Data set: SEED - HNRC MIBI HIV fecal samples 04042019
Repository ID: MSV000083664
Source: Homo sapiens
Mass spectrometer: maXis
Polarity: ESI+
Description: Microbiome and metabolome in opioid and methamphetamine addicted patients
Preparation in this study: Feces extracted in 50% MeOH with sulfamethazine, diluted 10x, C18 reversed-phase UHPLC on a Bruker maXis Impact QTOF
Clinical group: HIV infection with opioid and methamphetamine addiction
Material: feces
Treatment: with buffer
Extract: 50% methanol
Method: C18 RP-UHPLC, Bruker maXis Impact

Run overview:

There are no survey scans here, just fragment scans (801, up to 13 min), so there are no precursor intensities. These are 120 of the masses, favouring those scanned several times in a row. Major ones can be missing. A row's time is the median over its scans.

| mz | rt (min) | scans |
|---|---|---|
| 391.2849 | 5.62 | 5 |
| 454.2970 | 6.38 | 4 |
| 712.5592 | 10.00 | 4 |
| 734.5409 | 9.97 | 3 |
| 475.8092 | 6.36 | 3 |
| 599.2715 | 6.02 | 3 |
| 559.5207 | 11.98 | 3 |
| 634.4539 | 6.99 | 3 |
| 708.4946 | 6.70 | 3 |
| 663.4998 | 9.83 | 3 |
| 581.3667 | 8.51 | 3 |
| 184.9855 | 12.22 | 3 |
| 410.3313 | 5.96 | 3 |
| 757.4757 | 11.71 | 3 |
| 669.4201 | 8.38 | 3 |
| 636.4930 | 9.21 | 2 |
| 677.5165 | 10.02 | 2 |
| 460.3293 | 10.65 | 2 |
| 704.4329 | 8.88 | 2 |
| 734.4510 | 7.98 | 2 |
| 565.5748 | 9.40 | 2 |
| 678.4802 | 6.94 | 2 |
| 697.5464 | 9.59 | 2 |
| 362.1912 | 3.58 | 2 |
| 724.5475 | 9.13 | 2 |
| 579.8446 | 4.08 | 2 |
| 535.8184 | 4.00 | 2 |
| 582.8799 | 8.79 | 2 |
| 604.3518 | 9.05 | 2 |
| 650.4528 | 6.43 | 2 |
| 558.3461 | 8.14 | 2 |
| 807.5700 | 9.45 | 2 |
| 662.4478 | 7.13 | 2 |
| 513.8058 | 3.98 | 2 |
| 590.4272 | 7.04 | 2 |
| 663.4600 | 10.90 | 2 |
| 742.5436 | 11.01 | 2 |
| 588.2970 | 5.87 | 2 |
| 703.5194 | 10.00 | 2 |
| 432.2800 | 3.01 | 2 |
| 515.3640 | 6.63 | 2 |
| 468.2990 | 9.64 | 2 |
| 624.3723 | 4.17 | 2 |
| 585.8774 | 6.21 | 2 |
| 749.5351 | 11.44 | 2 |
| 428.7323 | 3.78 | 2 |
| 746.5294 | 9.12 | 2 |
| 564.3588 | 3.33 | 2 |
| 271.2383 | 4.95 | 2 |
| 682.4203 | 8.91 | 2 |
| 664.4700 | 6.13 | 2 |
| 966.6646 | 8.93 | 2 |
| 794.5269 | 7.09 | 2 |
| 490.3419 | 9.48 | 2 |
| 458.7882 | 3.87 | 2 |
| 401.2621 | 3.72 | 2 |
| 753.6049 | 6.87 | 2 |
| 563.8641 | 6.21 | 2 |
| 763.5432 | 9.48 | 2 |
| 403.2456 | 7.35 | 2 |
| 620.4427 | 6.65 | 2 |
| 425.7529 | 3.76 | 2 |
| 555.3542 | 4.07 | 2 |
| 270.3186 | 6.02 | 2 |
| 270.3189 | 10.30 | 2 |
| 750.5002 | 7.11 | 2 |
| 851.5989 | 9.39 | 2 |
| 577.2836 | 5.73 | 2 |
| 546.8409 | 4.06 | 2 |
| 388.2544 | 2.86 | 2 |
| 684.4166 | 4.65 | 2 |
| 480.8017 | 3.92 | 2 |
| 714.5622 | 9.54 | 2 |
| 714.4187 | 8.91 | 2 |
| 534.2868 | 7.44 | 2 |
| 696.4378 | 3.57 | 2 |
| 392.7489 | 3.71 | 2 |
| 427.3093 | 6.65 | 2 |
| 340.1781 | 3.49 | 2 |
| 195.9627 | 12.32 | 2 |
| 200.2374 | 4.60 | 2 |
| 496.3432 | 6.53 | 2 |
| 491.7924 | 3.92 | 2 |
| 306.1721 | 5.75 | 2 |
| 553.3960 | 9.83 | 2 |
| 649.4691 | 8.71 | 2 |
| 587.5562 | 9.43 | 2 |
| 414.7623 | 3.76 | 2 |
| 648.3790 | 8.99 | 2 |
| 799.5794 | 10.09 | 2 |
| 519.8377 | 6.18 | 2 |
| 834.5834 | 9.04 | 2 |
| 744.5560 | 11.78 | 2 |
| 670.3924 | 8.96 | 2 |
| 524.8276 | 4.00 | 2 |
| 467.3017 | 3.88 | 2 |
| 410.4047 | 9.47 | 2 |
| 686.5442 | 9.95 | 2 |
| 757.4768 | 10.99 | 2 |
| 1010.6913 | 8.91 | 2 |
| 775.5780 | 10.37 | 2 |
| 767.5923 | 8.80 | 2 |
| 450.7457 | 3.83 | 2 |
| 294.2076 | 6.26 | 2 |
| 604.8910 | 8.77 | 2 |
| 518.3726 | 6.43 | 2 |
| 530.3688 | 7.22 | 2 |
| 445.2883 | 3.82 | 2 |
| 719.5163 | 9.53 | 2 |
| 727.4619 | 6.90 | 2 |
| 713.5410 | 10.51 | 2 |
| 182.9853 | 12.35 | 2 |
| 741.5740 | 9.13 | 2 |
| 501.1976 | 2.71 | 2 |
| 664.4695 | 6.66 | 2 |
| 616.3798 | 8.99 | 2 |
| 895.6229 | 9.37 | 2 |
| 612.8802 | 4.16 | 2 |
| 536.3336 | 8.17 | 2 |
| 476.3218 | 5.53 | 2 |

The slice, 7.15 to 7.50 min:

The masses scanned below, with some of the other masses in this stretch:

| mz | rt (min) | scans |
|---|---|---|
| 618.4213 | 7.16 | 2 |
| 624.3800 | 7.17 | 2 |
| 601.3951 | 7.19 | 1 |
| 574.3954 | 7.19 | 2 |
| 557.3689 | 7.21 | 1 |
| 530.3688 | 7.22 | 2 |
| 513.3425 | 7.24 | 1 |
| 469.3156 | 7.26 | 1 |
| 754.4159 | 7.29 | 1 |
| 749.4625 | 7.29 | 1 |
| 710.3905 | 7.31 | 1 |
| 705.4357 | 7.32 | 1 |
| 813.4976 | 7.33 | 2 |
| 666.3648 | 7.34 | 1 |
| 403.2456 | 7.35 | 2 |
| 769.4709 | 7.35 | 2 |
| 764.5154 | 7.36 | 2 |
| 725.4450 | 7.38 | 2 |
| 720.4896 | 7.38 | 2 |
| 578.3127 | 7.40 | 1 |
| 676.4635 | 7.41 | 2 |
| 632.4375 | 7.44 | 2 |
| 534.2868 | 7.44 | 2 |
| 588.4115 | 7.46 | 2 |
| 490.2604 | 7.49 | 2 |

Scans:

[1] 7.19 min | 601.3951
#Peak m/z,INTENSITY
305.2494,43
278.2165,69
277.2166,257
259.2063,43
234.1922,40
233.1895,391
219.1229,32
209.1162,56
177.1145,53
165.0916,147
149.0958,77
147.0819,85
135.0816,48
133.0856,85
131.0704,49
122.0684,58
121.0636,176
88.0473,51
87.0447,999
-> Fragments: 233.1895 C16H25O+, 87.0447 C4H7O2+. Tentatively CCCCCCCCc1ccc(OCCOCCOCCOCCOCCOCCOCCOCCOC(C)=O)cc1 (C32H56O10, [M+H]+). Estimated probability 0.61.
Ranked candidates for C32H56O10 [M+H]+:
- CCCCCCCCc1ccc(OCCOCCOCCOCCOCCOCCOCCOCCOC(C)=O)cc1 (0.61)
- CCCCCCCCc1ccc(OCCOCCOCCOCCOCCOCCOCCOCCC(=O)OC)cc1 (0.03)
- none of these (0.36)

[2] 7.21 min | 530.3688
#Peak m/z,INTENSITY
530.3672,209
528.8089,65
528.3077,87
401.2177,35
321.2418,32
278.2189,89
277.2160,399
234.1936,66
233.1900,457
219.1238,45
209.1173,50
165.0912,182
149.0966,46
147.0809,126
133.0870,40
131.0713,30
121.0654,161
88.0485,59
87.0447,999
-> Peaks explained: 277.2160 C18H29O2+, 233.1900 C16H25O+, 165.0912 C10H13O2+, 147.0809 C10H11O+, 121.0654 C8H9O+, 87.0447 C4H7O2+. Likely formula C28H48O8 ([M+NH4]+, ion C28H52NO8+). Estimated probability 0.97.
Ranked candidates for C28H48O8 [M+NH4]+:
- CCCCCCCCc1ccc(OCCOCCOCCOCCOCCOCCOC(C)=O)cc1 (0.27)
- none of these (0.73)

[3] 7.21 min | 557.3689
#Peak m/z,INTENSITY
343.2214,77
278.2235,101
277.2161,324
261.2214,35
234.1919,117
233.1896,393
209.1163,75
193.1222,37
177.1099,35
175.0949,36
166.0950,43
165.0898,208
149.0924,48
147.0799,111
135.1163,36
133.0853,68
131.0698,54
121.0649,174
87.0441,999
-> Fragments: 233.1896 C16H25O+, 87.0441 C4H7O2+. Tentatively CCCCCCCCc1ccc(OCCOCCOCCOCCOCCOCCOCCOC(C)=O)cc1 (C30H52O9, [M+H]+). Estimated probability 0.61. Likely class: Phenol ethers.
Ranked candidates for C30H52O9 [M+H]+:
- CCCCCCCCc1ccc(OCCOCCOCCOCCOCCOCCOCCOC(C)=O)cc1 (0.61)
- none of these (0.39)

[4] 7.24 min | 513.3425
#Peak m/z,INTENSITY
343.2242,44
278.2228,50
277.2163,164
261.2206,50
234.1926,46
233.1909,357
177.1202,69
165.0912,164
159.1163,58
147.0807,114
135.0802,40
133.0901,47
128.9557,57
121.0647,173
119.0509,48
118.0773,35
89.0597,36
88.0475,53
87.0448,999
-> Elutes with scan 2, and together they fit one molecule, C28H48O8, as [M+NH4]+ there and [M+H]+ here. Assigned ions: 233.1909 C16H25O+, 87.0448 C4H7O2+. Tentatively CCCCCCCCc1ccc(OCCOCCOCCOCCOCCOCCOC(C)=O)cc1 (C28H48O8, [M+H]+). Estimated probability 0.65.
Ranked candidates for C28H48O8 [M+H]+:
- CCCCCCCCc1ccc(OCCOCCOCCOCCOCCOCCOC(C)=O)cc1 (0.65)
- none of these (0.35)

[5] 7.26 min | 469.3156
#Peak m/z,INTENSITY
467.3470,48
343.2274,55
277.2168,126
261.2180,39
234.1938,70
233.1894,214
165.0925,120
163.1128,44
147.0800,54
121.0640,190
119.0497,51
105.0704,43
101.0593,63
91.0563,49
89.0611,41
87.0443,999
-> Fragments: 277.2168 C18H29O2+, 233.1894 C16H25O+, 147.0800 C10H11O+, 119.0497 C8H7O+, 101.0593 C5H9O2+, 87.0443 C4H7O2+. Likely formula C26H44O7 ([M+H]+, ion C26H45O7+). Estimated probability 0.94.
Ranked candidates for C26H44O7 [M+H]+:
- CCCCCCCCc1ccc(OCCOCCOCCOCCOCCOC(C)=O)cc1 (0.44)
- none of these (0.56)

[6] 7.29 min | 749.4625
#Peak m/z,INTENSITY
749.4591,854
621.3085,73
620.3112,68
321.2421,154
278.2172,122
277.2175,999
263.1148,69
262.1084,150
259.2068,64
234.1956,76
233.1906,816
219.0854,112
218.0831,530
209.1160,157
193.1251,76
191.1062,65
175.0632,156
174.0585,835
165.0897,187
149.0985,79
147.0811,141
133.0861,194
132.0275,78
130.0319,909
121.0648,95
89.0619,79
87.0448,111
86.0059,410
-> Small ions: 121.0648 C8H9O+, 87.0448 C4H7O2+. No formula scored well. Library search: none.

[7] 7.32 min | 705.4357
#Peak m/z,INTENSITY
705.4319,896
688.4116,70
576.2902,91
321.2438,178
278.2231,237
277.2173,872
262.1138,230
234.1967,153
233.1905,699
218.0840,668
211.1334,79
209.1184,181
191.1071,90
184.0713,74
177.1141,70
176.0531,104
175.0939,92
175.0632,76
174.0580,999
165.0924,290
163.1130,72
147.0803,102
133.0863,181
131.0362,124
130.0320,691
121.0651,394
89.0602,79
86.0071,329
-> Small ions: 121.0651 C8H9O+, 89.0602 C4H9O2+. No formula scored well. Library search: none.

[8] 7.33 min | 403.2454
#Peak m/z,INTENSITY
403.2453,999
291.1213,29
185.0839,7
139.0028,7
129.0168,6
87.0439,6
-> Fragments: 291.1213 C14H20NaO5+, 129.0168 C3H6NaO4+, 87.0439 C4H7O2+. Likely formula C22H36O5 ([M+Na]+, ion C22H36NaO5+). Estimated probability 0.77.
Ranked candidates for C22H36O5 [M+Na]+:
- Limaprost, CCCCC(C)CC(O)C=CC1C(O)CC(=O)C1CCCCC=CC(=O)O (0.10)
- none of these (0.90)

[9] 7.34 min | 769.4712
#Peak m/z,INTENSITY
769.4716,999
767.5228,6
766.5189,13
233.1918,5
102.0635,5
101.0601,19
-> The ion is C39H70NaO13+. This ion alone may not settle the call.

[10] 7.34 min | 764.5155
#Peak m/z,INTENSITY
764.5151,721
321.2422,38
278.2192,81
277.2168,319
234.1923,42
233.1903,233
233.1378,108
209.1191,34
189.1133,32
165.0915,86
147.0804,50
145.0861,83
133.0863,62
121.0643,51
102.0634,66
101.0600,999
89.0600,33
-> Assigned product ions: 277.2168 C18H29O2+, 101.0600 C5H9O2+. Likely formula C39H70O13 ([M+NH4]+, ion C39H74NO13+). Estimated probability 0.99.
Ranked candidates for C39H70O13 [M+NH4]+:
- CCCCCCCCc1ccc(OCCOCCOCCOCCOCCOCCOCCOCCOCCOCCOCCOC(=O)CC)cc1 (in silico) (0.08)
- CCCCCCCCc1ccc(OCCOCCOCCOCCOCCOCCOCCOCCOCCOCCOCCC(=O)OCC)cc1 (0.08)
- CCC(=O)OCCOCCOCCOCCOCCOCCOCCOCCOCCOCCOCCOc1ccc(C(C)(C)CC(C)(C)C)cc1 (in silico) (0.05)
- none of these (0.79)

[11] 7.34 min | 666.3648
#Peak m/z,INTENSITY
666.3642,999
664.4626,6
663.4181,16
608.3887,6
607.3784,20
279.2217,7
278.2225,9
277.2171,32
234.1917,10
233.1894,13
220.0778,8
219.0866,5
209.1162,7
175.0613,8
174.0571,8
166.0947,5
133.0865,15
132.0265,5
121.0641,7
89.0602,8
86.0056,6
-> Small ions: 89.0602 C4H9O2+. Often a marker: 89.0602 (polyethylene glycol unit); isomers are possible. No formula scored well. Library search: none.

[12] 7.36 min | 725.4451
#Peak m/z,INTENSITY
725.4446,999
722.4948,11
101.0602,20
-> Likely formula C37H66O12 ([M+Na]+, ion C37H66NaO12+). This ion alone may not settle the call. Estimated probability 0.92.

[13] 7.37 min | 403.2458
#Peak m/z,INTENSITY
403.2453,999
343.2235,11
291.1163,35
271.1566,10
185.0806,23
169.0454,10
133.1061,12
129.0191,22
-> Best ion formula, uncertain: C22H36NaO5+. A better scan would help confirm this.

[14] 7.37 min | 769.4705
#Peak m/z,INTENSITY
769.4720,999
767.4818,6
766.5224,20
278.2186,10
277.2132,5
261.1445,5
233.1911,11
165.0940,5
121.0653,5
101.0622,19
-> Comes out with scan 10, and the two masses fit one molecule, C39H70O13, as [M+NH4]+ there and [M+Na]+ here. The ion is then C39H70NaO13+.

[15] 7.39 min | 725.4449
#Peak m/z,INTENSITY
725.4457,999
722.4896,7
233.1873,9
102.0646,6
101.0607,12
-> Likely formula C37H66O12 ([M+Na]+, ion C37H66NaO12+). This ion alone may not settle the call. Estimated probability 0.92.

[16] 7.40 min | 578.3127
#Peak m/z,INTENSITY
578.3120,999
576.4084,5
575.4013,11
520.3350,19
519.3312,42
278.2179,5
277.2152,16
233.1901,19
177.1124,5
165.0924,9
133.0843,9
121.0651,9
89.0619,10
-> Best ion formula, uncertain: C29H49NNaO7S+. This ion alone may not settle the call. Estimated probability 0.77.

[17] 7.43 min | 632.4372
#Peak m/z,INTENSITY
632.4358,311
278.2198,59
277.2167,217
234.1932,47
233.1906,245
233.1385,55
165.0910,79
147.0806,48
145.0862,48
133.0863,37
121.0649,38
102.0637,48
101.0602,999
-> Fragments: 277.2167 C18H29O2+, 233.1906 C16H25O+, 233.1385 C11H21O5+, 165.0910 C10H13O2+, 147.0806 C10H11O+, 101.0602 C5H9O2+. Likely formula C33H58O10 ([M+NH4]+, ion C33H62NO10+). Estimated probability 0.99.
Ranked candidates for C33H58O10 [M+NH4]+:
- CCC(=O)OCCOCCOCCOCCOCCOCCOCCOCCOc1ccc(C(C)(C)CC(C)(C)C)cc1 (in silico) (0.08)
- CCCCCCCCc1ccc(OCCOCCOCCOCCOCCOCCOCCOCCC(=O)OCC)cc1 (0.03)
- none of these (0.89)

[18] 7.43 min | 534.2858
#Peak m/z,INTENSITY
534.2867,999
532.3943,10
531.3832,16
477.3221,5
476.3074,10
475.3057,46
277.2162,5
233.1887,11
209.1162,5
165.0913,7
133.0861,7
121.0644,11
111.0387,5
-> Fragments: 475.3057 C26H44NaO6+, 233.1887 C14H26NaO+, 165.0913 C10H13O2+, 121.0644 C8H9O+. Best ion formula, uncertain: C27H45NNaO6S+. Estimated probability 0.73.

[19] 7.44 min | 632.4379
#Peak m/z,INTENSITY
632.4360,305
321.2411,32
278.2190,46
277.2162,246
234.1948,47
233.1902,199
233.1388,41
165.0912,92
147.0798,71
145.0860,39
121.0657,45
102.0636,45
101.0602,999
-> Fragments: 277.2162 C18H29O2+, 233.1902 C16H25O+, 165.0912 C10H13O2+, 147.0798 C10H11O+, 121.0657 C8H9O+, 101.0602 C5H9O2+. Likely formula C33H58O10 ([M+NH4]+, ion C33H62NO10+). Estimated probability 0.99.
Ranked candidates for C33H58O10 [M+NH4]+:
- CCC(=O)OCCOCCOCCOCCOCCOCCOCCOCCOc1ccc(C(C)(C)CC(C)(C)C)cc1 (in silico) (0.08)
- CCCCCCCCc1ccc(OCCOCCOCCOCCOCCOCCOCCOCCC(=O)OCC)cc1 (0.03)
- none of these (0.89)

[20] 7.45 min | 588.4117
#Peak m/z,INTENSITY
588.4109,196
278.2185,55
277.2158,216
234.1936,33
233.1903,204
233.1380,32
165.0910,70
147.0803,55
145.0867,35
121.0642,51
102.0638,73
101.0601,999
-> Assigned ions: 277.2158 C18H29O2+, 233.1903 C16H25O+, 101.0601 C5H9O2+. Likely formula C31H54O9 ([M+NH4]+, ion C31H58NO9+). Estimated probability 0.99.
Ranked candidates for C31H54O9 [M+NH4]+:
- CCCCCCCCc1ccc(OCCOCCOCCOCCOCCOCCOCCOC(=O)CC)cc1 (in silico) (0.18)
- CCCCCCCCc1ccc(OCCOCCOCCOCCOCCOCCOCCC(=O)OCC)cc1 (0.05)
- CCC(=O)OCCOCCOCCOCCOCCOCCOCCOc1ccc(C(C)(C)CC(C)(C)C)cc1 (in silico) (0.03)
- none of these (0.74)

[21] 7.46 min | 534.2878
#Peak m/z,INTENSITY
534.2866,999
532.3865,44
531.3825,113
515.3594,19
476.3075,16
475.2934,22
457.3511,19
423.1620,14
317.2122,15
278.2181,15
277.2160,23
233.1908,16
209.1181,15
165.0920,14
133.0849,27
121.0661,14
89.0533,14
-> Best ion formula, uncertain: C27H45NNaO6S+. A better scan would help confirm this.

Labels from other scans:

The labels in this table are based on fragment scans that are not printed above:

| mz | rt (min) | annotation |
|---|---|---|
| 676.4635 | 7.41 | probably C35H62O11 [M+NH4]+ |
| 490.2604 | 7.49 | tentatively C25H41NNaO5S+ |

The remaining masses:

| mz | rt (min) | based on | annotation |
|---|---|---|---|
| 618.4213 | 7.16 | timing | probably [M+NH4]+ of the molecule that gives 601.3951 (C32H56O10), usually a lab contaminant |
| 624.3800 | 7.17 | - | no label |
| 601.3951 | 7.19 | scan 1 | tentatively CCCCCCCCc1ccc(OCCOCCOCCOCCOCCOCCOCCOCCOC(C)=O)cc1, C32H56O10 [M+H]+, usually a lab contaminant |
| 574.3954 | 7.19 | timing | probably [M+NH4]+ of the molecule that gives 557.3689 (C30H52O9), usually a lab contaminant |
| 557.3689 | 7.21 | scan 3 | tentatively CCCCCCCCc1ccc(OCCOCCOCCOCCOCCOCCOCCOC(C)=O)cc1, C30H52O9 [M+H]+, usually a lab contaminant |
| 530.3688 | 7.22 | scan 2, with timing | probably [M+NH4]+ of the molecule that gives 513.3425 (tentatively CCCCCCCCc1ccc(OCCOCCOCCOCCOCCOCCOC(C)=O)cc1), usually a lab contaminant |
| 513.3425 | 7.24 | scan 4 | tentatively CCCCCCCCc1ccc(OCCOCCOCCOCCOCCOCCOC(C)=O)cc1, C28H48O8 [M+H]+, usually a lab contaminant |
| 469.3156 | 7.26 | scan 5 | probably C26H44O7 [M+H]+ |
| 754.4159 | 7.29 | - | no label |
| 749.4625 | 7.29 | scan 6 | no label |
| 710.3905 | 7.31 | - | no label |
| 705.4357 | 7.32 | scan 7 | no label |
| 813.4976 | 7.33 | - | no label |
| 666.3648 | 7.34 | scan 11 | no label |
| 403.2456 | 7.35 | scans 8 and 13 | probably C22H36O5 [M+Na]+ |
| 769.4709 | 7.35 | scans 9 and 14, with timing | probably [M+Na]+ of the molecule that gives 764.5154 (C39H70O13) |
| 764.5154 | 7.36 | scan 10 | probably C39H70O13 [M+NH4]+ |
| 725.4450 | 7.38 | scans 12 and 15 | probably C37H66O12 [M+Na]+ |
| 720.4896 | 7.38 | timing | probably [M+NH4]+ of the molecule that gives 725.4450 (C37H66O12) |
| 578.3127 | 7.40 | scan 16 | tentatively C29H49NNaO7S+ |
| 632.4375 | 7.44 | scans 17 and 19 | probably C33H58O10 [M+NH4]+ |
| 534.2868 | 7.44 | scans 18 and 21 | tentatively C27H45NNaO6S+ |
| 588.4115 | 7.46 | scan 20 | probably C31H54O9 [M+NH4]+ |

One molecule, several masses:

- At 7.19 min, 2 masses probably come from one molecule, tentatively CCCCCCCCc1ccc(OCCOCCOCCOCCOCCOCCOCCOCCOC(C)=O)cc1 (C32H56O10), usually a lab contaminant: 601.3951 [M+H]+ and 618.4213 [M+NH4]+.
- At 7.21 min, 2 masses probably come from one molecule, tentatively CCCCCCCCc1ccc(OCCOCCOCCOCCOCCOCCOCCOC(C)=O)cc1 (C30H52O9), usually a lab contaminant: 557.3689 [M+H]+ and 574.3954 [M+NH4]+.
- At 7.24 min, 2 masses probably come from one molecule, tentatively CCCCCCCCc1ccc(OCCOCCOCCOCCOCCOCCOC(C)=O)cc1 (C28H48O8), usually a lab contaminant: 513.3425 [M+H]+ and 530.3688 [M+NH4]+.
- At 7.36 min, 2 masses probably come from one molecule, C39H70O13: 764.5154 [M+NH4]+ and 769.4709 [M+Na]+.
- At 7.38 min, 2 masses probably come from one molecule, C37H66O12: 725.4450 [M+Na]+ and 720.4896 [M+NH4]+.